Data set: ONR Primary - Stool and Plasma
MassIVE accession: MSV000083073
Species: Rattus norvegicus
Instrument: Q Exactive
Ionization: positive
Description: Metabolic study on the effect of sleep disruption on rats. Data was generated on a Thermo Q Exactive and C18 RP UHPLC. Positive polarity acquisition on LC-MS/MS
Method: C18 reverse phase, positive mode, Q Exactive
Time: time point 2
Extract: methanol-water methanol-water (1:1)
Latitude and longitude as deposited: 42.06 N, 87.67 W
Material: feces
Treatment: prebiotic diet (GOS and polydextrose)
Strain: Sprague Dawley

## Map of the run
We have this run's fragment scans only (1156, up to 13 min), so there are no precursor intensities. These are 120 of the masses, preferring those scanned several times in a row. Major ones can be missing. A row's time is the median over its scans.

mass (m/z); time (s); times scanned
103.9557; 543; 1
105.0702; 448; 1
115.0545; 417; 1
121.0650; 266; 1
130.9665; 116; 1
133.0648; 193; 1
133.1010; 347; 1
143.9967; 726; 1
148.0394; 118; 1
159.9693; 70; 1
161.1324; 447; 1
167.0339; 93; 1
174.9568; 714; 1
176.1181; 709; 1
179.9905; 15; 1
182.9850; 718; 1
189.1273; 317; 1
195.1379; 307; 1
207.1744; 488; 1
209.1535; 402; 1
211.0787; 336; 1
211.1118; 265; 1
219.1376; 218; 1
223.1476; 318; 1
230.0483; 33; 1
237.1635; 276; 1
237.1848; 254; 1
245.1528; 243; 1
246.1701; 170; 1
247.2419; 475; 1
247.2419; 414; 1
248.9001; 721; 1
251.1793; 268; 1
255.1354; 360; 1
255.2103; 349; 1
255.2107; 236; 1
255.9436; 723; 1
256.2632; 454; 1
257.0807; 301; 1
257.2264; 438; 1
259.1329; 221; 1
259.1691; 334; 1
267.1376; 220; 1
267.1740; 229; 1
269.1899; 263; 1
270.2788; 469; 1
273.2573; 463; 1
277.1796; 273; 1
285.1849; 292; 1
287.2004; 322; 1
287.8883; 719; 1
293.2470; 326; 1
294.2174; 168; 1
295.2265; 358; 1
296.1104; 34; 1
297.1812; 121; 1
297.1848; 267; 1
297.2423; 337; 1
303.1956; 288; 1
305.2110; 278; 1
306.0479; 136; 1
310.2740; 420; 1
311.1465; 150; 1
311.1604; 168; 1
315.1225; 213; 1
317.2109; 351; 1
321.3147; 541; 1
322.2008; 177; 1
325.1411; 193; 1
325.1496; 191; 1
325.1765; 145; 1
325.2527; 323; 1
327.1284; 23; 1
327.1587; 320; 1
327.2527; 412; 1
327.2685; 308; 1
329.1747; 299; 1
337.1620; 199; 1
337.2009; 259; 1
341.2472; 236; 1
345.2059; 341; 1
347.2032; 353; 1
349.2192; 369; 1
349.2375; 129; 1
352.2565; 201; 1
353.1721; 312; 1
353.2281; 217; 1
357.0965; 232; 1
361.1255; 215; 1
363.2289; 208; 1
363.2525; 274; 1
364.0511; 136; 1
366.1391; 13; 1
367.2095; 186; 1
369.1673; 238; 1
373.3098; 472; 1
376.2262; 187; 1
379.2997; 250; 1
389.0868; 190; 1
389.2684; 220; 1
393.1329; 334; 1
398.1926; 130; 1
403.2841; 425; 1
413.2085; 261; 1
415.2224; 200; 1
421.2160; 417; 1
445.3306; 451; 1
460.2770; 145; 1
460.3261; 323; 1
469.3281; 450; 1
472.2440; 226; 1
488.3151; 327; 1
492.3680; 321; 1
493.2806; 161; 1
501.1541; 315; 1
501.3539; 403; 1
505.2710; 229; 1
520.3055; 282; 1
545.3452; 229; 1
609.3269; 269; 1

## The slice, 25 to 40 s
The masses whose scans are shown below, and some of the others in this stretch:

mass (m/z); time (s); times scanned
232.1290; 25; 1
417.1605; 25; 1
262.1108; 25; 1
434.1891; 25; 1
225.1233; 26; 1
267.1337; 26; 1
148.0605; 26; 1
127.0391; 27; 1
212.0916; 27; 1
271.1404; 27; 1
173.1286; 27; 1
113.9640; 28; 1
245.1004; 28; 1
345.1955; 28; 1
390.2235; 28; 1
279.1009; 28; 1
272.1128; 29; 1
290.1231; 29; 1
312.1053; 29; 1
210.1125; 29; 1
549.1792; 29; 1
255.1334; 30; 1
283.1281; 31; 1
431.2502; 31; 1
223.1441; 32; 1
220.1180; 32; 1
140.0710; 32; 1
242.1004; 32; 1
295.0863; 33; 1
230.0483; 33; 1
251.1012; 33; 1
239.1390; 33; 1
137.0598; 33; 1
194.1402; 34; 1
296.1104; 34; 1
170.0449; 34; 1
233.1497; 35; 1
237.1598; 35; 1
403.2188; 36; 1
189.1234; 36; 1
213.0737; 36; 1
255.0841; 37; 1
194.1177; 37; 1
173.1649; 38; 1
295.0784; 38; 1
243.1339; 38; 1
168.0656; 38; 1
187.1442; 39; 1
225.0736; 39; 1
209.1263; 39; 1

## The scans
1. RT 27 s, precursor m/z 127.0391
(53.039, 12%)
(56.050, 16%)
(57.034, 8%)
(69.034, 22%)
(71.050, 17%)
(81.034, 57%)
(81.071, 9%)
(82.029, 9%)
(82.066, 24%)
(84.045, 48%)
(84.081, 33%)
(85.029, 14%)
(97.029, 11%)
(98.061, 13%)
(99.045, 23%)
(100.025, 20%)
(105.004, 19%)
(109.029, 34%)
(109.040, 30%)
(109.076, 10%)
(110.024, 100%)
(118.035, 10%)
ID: Mass differences fit H2O to 109.029, CO to 99.045, C2H2O to 85.029, CH2O2 to 81.034. Small ions: 109.029 C6H5O2+, 99.045 C5H7O2+, 97.029 C5H5O2+, 85.029 C4H5O2+, 82.029 C4H4NO+, 81.034 C5H5O+, 71.050 C4H7O+. No formula scored well. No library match.

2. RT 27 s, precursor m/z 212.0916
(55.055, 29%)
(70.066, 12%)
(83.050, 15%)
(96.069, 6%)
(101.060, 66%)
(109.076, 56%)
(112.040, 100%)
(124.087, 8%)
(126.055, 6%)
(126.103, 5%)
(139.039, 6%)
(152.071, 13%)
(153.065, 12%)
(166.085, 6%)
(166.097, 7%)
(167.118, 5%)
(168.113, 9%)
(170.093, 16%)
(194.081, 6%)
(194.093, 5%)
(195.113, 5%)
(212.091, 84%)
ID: Likely formula C10H13NO4 ([M+H]+, ion C10H14NO4+).
Peaks: 55.055 = C4H7+; 70.066 = C4H8N+; 83.050 = C5H7O+; 101.060 = C5H9O2+; 112.040 = C5H6NO2+; 126.055 = C6H8NO2+; 139.039 = C7H7O3+; 152.071 = C8H10NO2+; 194.081 = C10H12NO3+; 212.091 = precursor

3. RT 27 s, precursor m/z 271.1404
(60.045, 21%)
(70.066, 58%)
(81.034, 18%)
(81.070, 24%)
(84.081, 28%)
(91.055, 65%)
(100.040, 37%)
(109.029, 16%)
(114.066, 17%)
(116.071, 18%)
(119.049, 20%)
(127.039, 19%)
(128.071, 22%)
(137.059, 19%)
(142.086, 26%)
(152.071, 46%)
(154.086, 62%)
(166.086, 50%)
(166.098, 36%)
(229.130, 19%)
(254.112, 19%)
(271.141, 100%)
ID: Composition C11H19N4O4+; not identified further. Likely class: Carboxylic acids and derivatives. A better scan would help confirm this.
Peaks: 60.045 = C2H6NO+; 70.066 = C4H8N+; 81.034 = C5H5O+; 81.070 = C6H9+; 84.081 = C5H10N+; 91.055 = C7H7+; 100.040 = C4H6NO2+; 109.029 = C6H5O2+; 114.066 = C4H8N3O+; 116.071 = C5H10NO2+; 119.049 = C8H7O+; 127.039 = C6H7O3+; 128.071 = C6H10NO2+; 137.059 = C8H9O2+; 142.086 = C7H12NO2+; 152.071 = C8H10NO2+; 154.086 = C8H12NO2+; 166.086 = C9H12NO2+; 166.098 = C8H12N3O+; 229.130 = C9H17N4O3+; 271.141 = precursor

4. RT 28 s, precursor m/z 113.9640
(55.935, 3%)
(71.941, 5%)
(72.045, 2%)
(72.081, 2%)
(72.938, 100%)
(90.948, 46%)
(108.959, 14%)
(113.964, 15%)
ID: Probably not a sample metabolite as such: iron adduct ion, FeC2H4NO+.

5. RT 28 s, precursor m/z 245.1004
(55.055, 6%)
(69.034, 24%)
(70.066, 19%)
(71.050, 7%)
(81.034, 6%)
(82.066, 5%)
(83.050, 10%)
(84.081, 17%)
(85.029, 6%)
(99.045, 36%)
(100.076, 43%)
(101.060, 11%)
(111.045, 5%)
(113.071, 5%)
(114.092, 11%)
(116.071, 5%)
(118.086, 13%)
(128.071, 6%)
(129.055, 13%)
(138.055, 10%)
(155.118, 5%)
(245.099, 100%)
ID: Small ions: 138.055 C7H8NO2+, 129.055 C6H9O3+, 128.071 C6H10NO2+, 116.071 C5H10NO2+, 114.092 C6H12NO+, 113.071 C5H9N2O+, 101.060 C5H9O2+, 100.076 C5H10NO+, 84.081 C5H10N+, 82.066 C5H8N+, 81.034 C5H5O+, 71.050 C4H7O+. Often a marker: 84.081 (lysine or pipecolate immonium); isomers are possible. No formula scored well. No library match.

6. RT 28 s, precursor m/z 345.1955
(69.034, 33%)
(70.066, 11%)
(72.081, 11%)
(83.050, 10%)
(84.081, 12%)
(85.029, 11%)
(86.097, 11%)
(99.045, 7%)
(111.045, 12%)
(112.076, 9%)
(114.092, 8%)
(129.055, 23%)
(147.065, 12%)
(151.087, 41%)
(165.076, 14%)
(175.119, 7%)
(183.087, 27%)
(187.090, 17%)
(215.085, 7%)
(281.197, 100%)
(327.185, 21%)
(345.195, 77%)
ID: Mass differences fit H2O to 327.185. Small ions: 151.087 C8H11N2O+, 129.055 C6H9O3+, 114.092 C6H12NO+, 112.076 C6H10NO+, 111.045 C6H7O2+, 99.045 C5H7O2+, 86.097 C5H12N+, 85.029 C4H5O2+, 84.081 C5H10N+, 83.050 C5H7O+. No formula scored well. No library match.

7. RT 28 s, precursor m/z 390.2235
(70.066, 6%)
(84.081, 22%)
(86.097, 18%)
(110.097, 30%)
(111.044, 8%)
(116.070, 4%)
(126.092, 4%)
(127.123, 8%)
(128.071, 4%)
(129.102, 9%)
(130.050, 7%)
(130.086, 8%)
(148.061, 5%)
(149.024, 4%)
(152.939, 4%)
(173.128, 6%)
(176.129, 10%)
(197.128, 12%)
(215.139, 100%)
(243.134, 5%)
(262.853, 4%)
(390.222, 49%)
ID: Ion formula probably C17H32N3O7+.
Peaks: 70.066 = C4H8N+; 84.081 = C5H10N+; 86.097 = C5H12N+; 110.097 = C7H12N+; 111.044 = C6H7O2+; 116.070 = C5H10NO2+; 126.092 = C7H12NO+; 127.123 = C7H15N2+; 128.071 = C6H10NO2+; 129.102 = C6H13N2O+; 130.050 = C5H8NO3+; 130.086 = C6H12NO2+; 148.061 = C5H10NO4+; 149.024 = C8H5O3+; 173.128 = C8H17N2O2+; 176.129 = C8H18NO3+; 197.128 = C10H17N2O2+; 215.139 = C10H19N2O3+; 243.134 = C11H19N2O4+; 390.222 = precursor

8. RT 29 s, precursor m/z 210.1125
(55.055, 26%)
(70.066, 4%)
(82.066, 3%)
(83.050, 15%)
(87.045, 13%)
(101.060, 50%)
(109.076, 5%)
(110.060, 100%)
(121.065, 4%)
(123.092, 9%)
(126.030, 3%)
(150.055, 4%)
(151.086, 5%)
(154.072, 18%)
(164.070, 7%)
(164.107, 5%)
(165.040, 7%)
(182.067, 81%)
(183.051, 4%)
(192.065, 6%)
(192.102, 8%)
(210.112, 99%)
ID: Likely formula C11H15NO3 ([M+H]+, ion C11H16NO3+).
Peaks: 55.055 = C4H7+; 83.050 = C5H7O+; 87.045 = C4H7O2+; 101.060 = C5H9O2+; 110.060 = C6H8NO+; 121.065 = C8H9O+; 164.070 = C9H10NO2+; 164.107 = C10H14NO+; 192.102 = C11H14NO2+; 210.112 = precursor

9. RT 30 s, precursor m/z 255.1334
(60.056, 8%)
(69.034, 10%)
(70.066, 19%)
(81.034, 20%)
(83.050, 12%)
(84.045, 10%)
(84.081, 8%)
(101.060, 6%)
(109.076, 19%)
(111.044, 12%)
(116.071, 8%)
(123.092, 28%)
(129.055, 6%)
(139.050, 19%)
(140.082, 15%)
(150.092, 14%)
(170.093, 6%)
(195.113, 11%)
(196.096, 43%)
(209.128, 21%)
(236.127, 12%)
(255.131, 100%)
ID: Mass differences fit CH2O2 to 209.128, C2H4O2 to 195.113, C5H8O4 to 123.092, C6H10O4 to 109.076. Small ions: 150.092 C9H12NO+, 139.050 C6H7N2O2+, 129.055 C6H9O3+, 123.092 C7H11N2+, 116.071 C5H10NO2+, 111.044 C6H7O2+, 109.076 C6H9N2+, 101.060 C5H9O2+, 84.081 C5H10N+, 84.045 C4H6NO+, 83.050 C5H7O+, 81.034 C5H5O+, 70.066 C4H8N+, 69.034 C4H5O+. Often a marker: 84.081 (lysine or pipecolate immonium), 84.045 (glutamate or glutamine fragment), 70.066 (proline immonium); isomers are possible. No formula scored well. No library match.

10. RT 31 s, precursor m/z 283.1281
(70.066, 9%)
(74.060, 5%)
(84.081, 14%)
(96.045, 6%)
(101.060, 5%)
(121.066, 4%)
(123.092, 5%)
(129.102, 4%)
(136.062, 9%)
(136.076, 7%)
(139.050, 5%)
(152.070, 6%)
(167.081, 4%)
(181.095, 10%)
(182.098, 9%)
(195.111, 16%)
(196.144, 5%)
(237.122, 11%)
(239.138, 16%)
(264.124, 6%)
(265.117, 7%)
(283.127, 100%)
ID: Mass differences fit H2O to 265.117, CO2 to 239.138, CH2O2 to 237.122. Small ions: 139.050 C6H7N2O2+, 136.076 C8H10NO+, 136.062 C5H6N5+, 123.092 C7H11N2+, 101.060 C5H9O2+, 84.081 C5H10N+, 74.060 C3H8NO+, 70.066 C4H8N+. Often a marker: 136.076 (tyrosine immonium), 136.062 (protonated adenine), 84.081 (lysine or pipecolate immonium); isomers are possible. No formula scored well. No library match.

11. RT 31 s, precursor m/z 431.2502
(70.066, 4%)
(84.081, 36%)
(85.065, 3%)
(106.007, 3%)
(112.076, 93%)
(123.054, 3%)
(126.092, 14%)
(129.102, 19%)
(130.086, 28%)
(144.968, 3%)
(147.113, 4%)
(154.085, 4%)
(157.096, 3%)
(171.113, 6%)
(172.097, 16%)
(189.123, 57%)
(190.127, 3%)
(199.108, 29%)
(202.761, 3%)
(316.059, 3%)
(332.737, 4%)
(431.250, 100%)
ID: Small ions: 172.097 C8H14NO3+, 171.113 C8H15N2O2+, 130.086 C6H12NO2+, 129.102 C6H13N2O+, 126.092 C7H12NO+, 112.076 C6H10NO+, 84.081 C5H10N+. Often a marker: 84.081 (lysine or pipecolate immonium); isomers are possible. Ranked ion formulas (unconfirmed): C19H35N4O7+, score 0.14. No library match.

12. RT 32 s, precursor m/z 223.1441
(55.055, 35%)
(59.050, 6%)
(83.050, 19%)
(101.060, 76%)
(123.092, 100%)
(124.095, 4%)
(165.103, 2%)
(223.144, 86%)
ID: Ion formula probably C12H19N2O2+.
Peaks: 55.055 = C4H7+; 59.050 = C3H7O+; 83.050 = C5H7O+; 101.060 = C5H9O2+; 123.092 = C7H11N2+; 223.144 = precursor

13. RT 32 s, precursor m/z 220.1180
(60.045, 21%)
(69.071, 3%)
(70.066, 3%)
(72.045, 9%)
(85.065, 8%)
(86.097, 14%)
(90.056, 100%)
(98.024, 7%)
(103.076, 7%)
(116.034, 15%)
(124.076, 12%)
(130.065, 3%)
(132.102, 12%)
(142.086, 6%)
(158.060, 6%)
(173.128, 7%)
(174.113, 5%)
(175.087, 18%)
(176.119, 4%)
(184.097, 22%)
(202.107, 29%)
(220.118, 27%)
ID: Tentative: pantothenic acid (C9H17NO5, [M+H]+), CC(C)(CO)C(O)C(=O)NCCC(=O)O, or a close isomer.
Peaks: 69.071 = C5H9+; 72.045 = C3H6NO+; 85.065 = C5H9O+; 86.097 = C5H12N+; 90.056 = C3H8NO2+; 98.024 = C4H4NO2+; 103.076 = C5H11O2+; 116.034 = C4H6NO3+; 124.076 = C7H10NO+; 142.086 = C7H12NO2+; 174.113 = C8H16NO3+; 184.097 = C9H14NO3+; 202.107 = C9H16NO4+; 220.118 = precursor

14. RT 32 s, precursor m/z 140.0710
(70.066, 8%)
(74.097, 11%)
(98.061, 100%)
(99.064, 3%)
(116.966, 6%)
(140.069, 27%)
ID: Composition C7H10NO2+; not identified further.
Possible structures for C7H11NO3 [M+H-H2O]+ (probability): 2-oxo-1-pyrrolidinepropionate, O=C(O)CCN1CCCC1=O, p=0.44; something else, p=0.56
Peaks: 70.066 = C4H8N+; 98.061 = C5H8NO+; 140.069 = precursor

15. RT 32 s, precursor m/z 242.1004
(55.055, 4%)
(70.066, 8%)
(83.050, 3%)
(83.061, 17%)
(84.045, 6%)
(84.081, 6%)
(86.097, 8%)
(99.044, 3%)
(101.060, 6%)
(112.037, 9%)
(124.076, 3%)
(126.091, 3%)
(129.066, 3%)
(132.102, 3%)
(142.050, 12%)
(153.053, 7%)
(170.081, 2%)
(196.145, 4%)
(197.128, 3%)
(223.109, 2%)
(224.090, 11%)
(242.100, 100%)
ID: Appears at about the same time as scan 13, and together they fit one molecule, C9H17NO5, as [M+H]+ there and [M+Na]+ here. That would make the ion C9H17NNaO5+.
Possible structures for C9H17NO5 [M+Na]+ (probability): pantothenic acid, CC(C)(CO)C(O)C(=O)NCCC(=O)O, p=0.43; something else, p=0.57
Peaks: 55.055 = C4H7+; 70.066 = C4H8N+; 83.050 = C5H7O+; 84.045 = C4H6NO+; 84.081 = C5H10N+; 86.097 = C5H12N+; 99.044 = C5H7O2+; 101.060 = C5H9O2+; 112.037 = C3H7NNaO2+; 124.076 = C7H10NO+; 126.091 = C7H12NO+; 132.102 = C6H14NO2+; 142.050 = C6H8NO3+; 153.053 = C6H10NaO3+; 170.081 = C8H12NO3+; 224.090 = C9H15NNaO4+; 242.100 = precursor

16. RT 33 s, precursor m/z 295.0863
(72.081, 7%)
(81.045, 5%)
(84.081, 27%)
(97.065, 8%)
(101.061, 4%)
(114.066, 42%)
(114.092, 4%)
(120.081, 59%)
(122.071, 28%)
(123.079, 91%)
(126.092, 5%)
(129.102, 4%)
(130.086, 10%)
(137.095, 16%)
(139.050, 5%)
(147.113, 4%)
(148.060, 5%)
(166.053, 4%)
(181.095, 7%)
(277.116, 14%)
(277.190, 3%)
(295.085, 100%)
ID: Ion formula probably C12H15N4O3S+.
Possible structures for C12H14N4O3S [M+H]+ (probability): Cc1ncc(Cn2c(C)c(CC(=O)O)sc2=O)c(N)n1 (in silico), p=0.13; something else, p=0.87
Peaks: 72.081 = C4H10N+; 81.045 = C4H5N2+; 84.081 = C5H10N+; 97.065 = C6H9O+; 101.061 = C5H9O2+; 114.066 = C4H8N3O+; 114.092 = C6H12NO+; 120.081 = C8H10N+; 122.071 = C6H8N3+; 123.079 = C6H9N3+•; 126.092 = C7H12NO+; 130.086 = C6H12NO2+; 137.095 = C7H11N3+•; 139.050 = C6H7N2O2+; 295.085 = precursor

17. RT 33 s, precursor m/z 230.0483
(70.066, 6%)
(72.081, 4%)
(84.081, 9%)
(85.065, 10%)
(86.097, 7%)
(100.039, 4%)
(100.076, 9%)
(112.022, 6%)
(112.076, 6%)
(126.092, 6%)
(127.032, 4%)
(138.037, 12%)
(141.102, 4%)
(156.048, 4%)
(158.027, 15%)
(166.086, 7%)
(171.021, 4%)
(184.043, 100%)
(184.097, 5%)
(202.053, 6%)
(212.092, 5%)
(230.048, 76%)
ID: Likely formula C9H11NO4S ([M+H]+, ion C9H12NO4S+). Likely class: Carboxylic acids and derivatives. A better scan would help confirm this.
Possible structures for C9H11NO4S [M+H]+ (probability): CC1=C(C)C(=O)N(C(CS)C(=O)O)C1=O (in silico), p=0.06; CC1=C(O)C(=O)C2(C)SCC(C(=O)O)N12, p=0.04; something else, p=0.90
Peaks: 70.066 = C4H8N+; 84.081 = C5H10N+; 85.065 = C5H9O+; 100.076 = C5H10NO+; 112.022 = C5H6NS+; 112.076 = C6H10NO+; 126.092 = C7H12NO+; 138.037 = C7H8NS+; 156.048 = C7H10NOS+; 158.027 = C6H8NO2S+; 166.086 = C9H12NO2+; 184.043 = C8H10NO2S+; 202.053 = C8H12NO3S+; 230.048 = precursor

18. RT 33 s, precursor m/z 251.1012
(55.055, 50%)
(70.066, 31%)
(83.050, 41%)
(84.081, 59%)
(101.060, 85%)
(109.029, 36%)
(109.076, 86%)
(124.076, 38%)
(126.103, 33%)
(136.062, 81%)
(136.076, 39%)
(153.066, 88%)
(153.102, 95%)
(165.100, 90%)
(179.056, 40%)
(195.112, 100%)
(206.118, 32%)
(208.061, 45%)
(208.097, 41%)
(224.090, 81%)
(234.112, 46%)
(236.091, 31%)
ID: Mass differences fit HCN to 224.090, C3H2O3 to 165.100. Small ions: 153.102 C8H13N2O+, 153.066 C7H9N2O2+, 136.076 C8H10NO+, 136.062 C5H6N5+, 124.076 C7H10NO+, 109.076 C6H9N2+, 109.029 C6H5O2+, 101.060 C5H9O2+, 84.081 C5H10N+, 83.050 C5H7O+. Often a marker: 136.076 (tyrosine immonium), 136.062 (protonated adenine), 84.081 (lysine or pipecolate immonium); isomers are possible. No formula scored well. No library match.

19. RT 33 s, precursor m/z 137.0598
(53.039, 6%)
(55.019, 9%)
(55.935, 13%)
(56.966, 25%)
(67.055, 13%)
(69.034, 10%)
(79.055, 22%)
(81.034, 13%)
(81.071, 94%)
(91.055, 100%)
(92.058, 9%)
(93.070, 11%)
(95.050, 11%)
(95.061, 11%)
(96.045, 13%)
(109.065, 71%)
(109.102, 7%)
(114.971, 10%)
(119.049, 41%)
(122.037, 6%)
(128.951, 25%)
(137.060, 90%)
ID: Likely formula C8H8O2 ([M+H]+, ion C8H9O2+).
Possible structures for C8H8O2 [M+H]+ (probability): 4-ethylcyclohexa-3,5-diene-1,2-dione, CCC1=CC(=O)C(=O)C=C1, p=0.05; 3-ethylcyclohexa-3,5-diene-1,2-dione, CCC1=CC=CC(=O)C1=O, p=0.05; 2,6-Dimethylbenzoquinone, CC1=CC(=O)C=C(C)C1=O, p=0.04; something else, p=0.86
Peaks: 53.039 = C4H5+; 55.019 = C3H3O+; 67.055 = C5H7+; 69.034 = C4H5O+; 79.055 = C6H7+; 81.034 = C5H5O+; 81.071 = C6H9+; 91.055 = C7H7+; 93.070 = C7H9+; 95.050 = C6H7O+; 109.065 = C7H9O+; 119.049 = C8H7O+; 137.060 = precursor

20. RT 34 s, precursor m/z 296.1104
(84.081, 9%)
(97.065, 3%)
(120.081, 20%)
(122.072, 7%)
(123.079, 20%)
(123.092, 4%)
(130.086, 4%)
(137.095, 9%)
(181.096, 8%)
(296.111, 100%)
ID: Ion formula probably C12H19NNaO6+. Another ion of the same compound would help confirm this.
Peaks: 84.081 = C5H10N+; 97.065 = C6H9O+; 120.081 = C8H10N+; 130.086 = C6H12NO2+; 137.095 = C7H14NaO+; 296.111 = precursor

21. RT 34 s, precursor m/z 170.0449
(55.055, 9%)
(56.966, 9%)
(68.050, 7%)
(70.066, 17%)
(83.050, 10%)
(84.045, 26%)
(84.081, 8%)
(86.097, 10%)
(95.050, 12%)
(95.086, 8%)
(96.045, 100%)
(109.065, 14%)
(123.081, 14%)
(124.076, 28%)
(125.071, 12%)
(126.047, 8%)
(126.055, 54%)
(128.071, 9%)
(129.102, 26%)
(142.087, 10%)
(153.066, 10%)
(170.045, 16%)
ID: Composition C7H8NO4+; not identified further.
Peaks: 55.055 = C4H7+; 68.050 = C4H6N+; 70.066 = C4H8N+; 83.050 = C5H7O+; 84.045 = C4H6NO+; 95.050 = C6H7O+; 96.045 = C5H6NO+; 126.055 = C6H8NO2+; 170.045 = precursor

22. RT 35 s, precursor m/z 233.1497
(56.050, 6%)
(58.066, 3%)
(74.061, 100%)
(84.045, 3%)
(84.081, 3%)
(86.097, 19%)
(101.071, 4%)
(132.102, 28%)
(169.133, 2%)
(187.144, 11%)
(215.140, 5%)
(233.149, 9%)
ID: Likely formula C10H20N2O4 ([M+H]+, ion C10H21N2O4+). Likely class: Carboxylic acids and derivatives.
Peaks: 56.050 = C3H6N+; 74.061 = C3H8NO+; 86.097 = C5H12N+; 132.102 = C6H14NO2+; 187.144 = C9H19N2O2+; 215.140 = C10H19N2O3+; 233.149 = precursor

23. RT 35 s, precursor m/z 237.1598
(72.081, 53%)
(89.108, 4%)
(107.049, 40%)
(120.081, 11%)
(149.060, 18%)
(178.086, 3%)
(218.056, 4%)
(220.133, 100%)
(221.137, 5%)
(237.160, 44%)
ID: Tentatively N-(4-aminobutyl)-3-(4-hydroxyphenyl)propanimidic acid, NCCCCNC(=O)CCc1ccc(O)cc1 (C13H20N2O2, [M+H]+).
Possible structures for C13H20N2O2 [M+H]+ (probability): N-(4-aminobutyl)-3-(4-hydroxyphenyl)propanimidic acid, NCCCCNC(=O)CCc1ccc(O)cc1, p=0.63; N-(4-aminobutyl)-3-(2-hydroxyphenyl)propanamide, NCCCCNC(=O)CCc1ccccc1O, p=0.04; something else, p=0.33
Peaks: 72.081 = C4H10N+; 107.049 = C7H7O+; 120.081 = C8H10N+; 149.060 = C9H9O2+; 220.133 = C13H18NO2+; 237.160 = precursor

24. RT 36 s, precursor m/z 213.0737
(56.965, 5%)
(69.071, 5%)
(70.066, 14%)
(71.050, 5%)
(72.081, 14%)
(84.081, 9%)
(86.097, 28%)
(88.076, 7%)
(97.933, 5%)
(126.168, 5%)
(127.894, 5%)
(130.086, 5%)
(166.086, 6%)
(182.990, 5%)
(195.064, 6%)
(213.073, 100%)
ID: Mass differences fit H2O to 195.064. Small ions: 71.050 C4H7O+, 70.066 C4H8N+. Often a marker: 70.066 (proline immonium); isomers are possible. No formula scored well. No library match.

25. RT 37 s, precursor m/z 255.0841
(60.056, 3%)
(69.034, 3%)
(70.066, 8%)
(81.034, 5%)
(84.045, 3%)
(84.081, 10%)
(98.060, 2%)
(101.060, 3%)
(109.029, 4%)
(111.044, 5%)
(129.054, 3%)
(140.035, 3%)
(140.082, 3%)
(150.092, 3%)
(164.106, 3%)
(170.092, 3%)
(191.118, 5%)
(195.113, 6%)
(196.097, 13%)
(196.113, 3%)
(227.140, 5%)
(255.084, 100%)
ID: Small ions: 150.092 C9H12NO+, 140.082 C6H10N3O+, 111.044 C6H7O2+, 101.060 C5H9O2+, 98.060 C5H8NO+, 84.081 C5H10N+, 84.045 C4H6NO+, 81.034 C5H5O+, 70.066 C4H8N+. Often a marker: 84.081 (lysine or pipecolate immonium), 84.045 (glutamate or glutamine fragment), 70.066 (proline immonium); isomers are possible. No formula scored well. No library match.

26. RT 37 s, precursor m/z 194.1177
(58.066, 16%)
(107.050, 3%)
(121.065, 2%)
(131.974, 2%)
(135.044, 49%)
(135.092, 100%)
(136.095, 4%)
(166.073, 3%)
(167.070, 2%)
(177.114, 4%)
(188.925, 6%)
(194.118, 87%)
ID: Ion formula probably C11H16NO2+.

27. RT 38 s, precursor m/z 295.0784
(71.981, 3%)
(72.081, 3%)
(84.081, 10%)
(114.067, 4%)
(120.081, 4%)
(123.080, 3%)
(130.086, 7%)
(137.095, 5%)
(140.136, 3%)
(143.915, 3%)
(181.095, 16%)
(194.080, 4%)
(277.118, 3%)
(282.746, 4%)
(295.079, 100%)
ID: Small ions: 130.086 C6H12NO2+, 120.081 C8H10N+, 114.067 C4H8N3O+, 84.081 C5H10N+, 72.081 C4H10N+. Often a marker: 120.081 (phenylalanine immonium), 84.081 (lysine or pipecolate immonium); isomers are possible. No formula scored well. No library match.

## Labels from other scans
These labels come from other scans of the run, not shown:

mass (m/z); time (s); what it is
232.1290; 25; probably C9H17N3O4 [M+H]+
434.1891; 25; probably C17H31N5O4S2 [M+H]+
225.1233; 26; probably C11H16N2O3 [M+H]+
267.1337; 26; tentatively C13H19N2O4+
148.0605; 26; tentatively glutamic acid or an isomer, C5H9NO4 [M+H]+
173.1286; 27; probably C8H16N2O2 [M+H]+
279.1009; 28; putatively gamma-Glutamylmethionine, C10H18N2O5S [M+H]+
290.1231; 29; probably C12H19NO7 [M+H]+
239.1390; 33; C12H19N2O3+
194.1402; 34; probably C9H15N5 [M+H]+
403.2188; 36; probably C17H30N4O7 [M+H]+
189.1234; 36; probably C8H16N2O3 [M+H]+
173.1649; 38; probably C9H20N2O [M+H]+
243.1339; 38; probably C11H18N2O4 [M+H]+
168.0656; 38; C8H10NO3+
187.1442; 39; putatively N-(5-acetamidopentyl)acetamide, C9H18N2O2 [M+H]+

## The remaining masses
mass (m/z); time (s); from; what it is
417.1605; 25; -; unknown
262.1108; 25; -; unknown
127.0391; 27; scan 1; unknown
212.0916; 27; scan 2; probably C10H13NO4 [M+H]+
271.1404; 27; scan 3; probably C11H19N4O4+
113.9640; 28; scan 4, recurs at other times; probably an iron adduct ion (perhaps background, or a peak's tail)
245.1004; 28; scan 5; unknown
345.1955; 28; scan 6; unknown
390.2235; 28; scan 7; tentatively C17H32N3O7+
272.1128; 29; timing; probably [M+H-H2O]+ of the molecule that gives 290.1231 (C12H19NO7)
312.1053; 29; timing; probably [M+Na]+ of the molecule that gives 290.1231 (C12H19NO7)
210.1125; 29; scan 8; probably C11H15NO3 [M+H]+
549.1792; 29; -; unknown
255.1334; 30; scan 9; unknown
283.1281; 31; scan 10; unknown
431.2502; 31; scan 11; unknown
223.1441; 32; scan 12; tentatively C12H19N2O2+
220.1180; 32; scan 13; tentatively pantothenic acid or an isomer, C9H17NO5 [M+H]+
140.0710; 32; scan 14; C7H10NO2+
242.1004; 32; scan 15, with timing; probably [M+Na]+ of the molecule that gives 220.1180 (tentatively pantothenic acid or an isomer)
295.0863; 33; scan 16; tentatively C12H15N4O3S+
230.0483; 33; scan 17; probably C9H11NO4S [M+H]+
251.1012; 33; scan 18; unknown
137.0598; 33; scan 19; probably C8H8O2 [M+H]+
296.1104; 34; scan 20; tentatively C12H19NNaO6+
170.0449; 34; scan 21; C7H8NO4+
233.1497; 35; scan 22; probably C10H20N2O4 [M+H]+
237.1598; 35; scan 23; tentatively N-(4-aminobutyl)-3-(4-hydroxyphenyl)propanimidic acid, C13H20N2O2 [M+H]+
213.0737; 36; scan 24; unknown
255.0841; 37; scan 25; unknown
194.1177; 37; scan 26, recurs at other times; tentatively C11H16NO2+ (perhaps background, or a peak's tail)
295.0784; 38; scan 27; unknown
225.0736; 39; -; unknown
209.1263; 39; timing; probably [M+Na]+ of the molecule that gives 187.1442 (putatively N-(5-acetamidopentyl)acetamide)

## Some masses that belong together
- At 29 s, 3 masses probably come from one molecule, C12H19NO7: 290.1231 [M+H]+, 312.1053 [M+Na]+ and 272.1128 [M+H-H2O]+.
- At 32 s, 2 masses probably come from one molecule, tentatively pantothenic acid or an isomer (C9H17NO5): 220.1180 [M+H]+ and 242.1004 [M+Na]+.
- At 39 s, 2 masses probably come from one molecule, putatively N-(5-acetamidopentyl)acetamide (C9H18N2O2): 187.1442 [M+H]+ and 209.1263 [M+Na]+.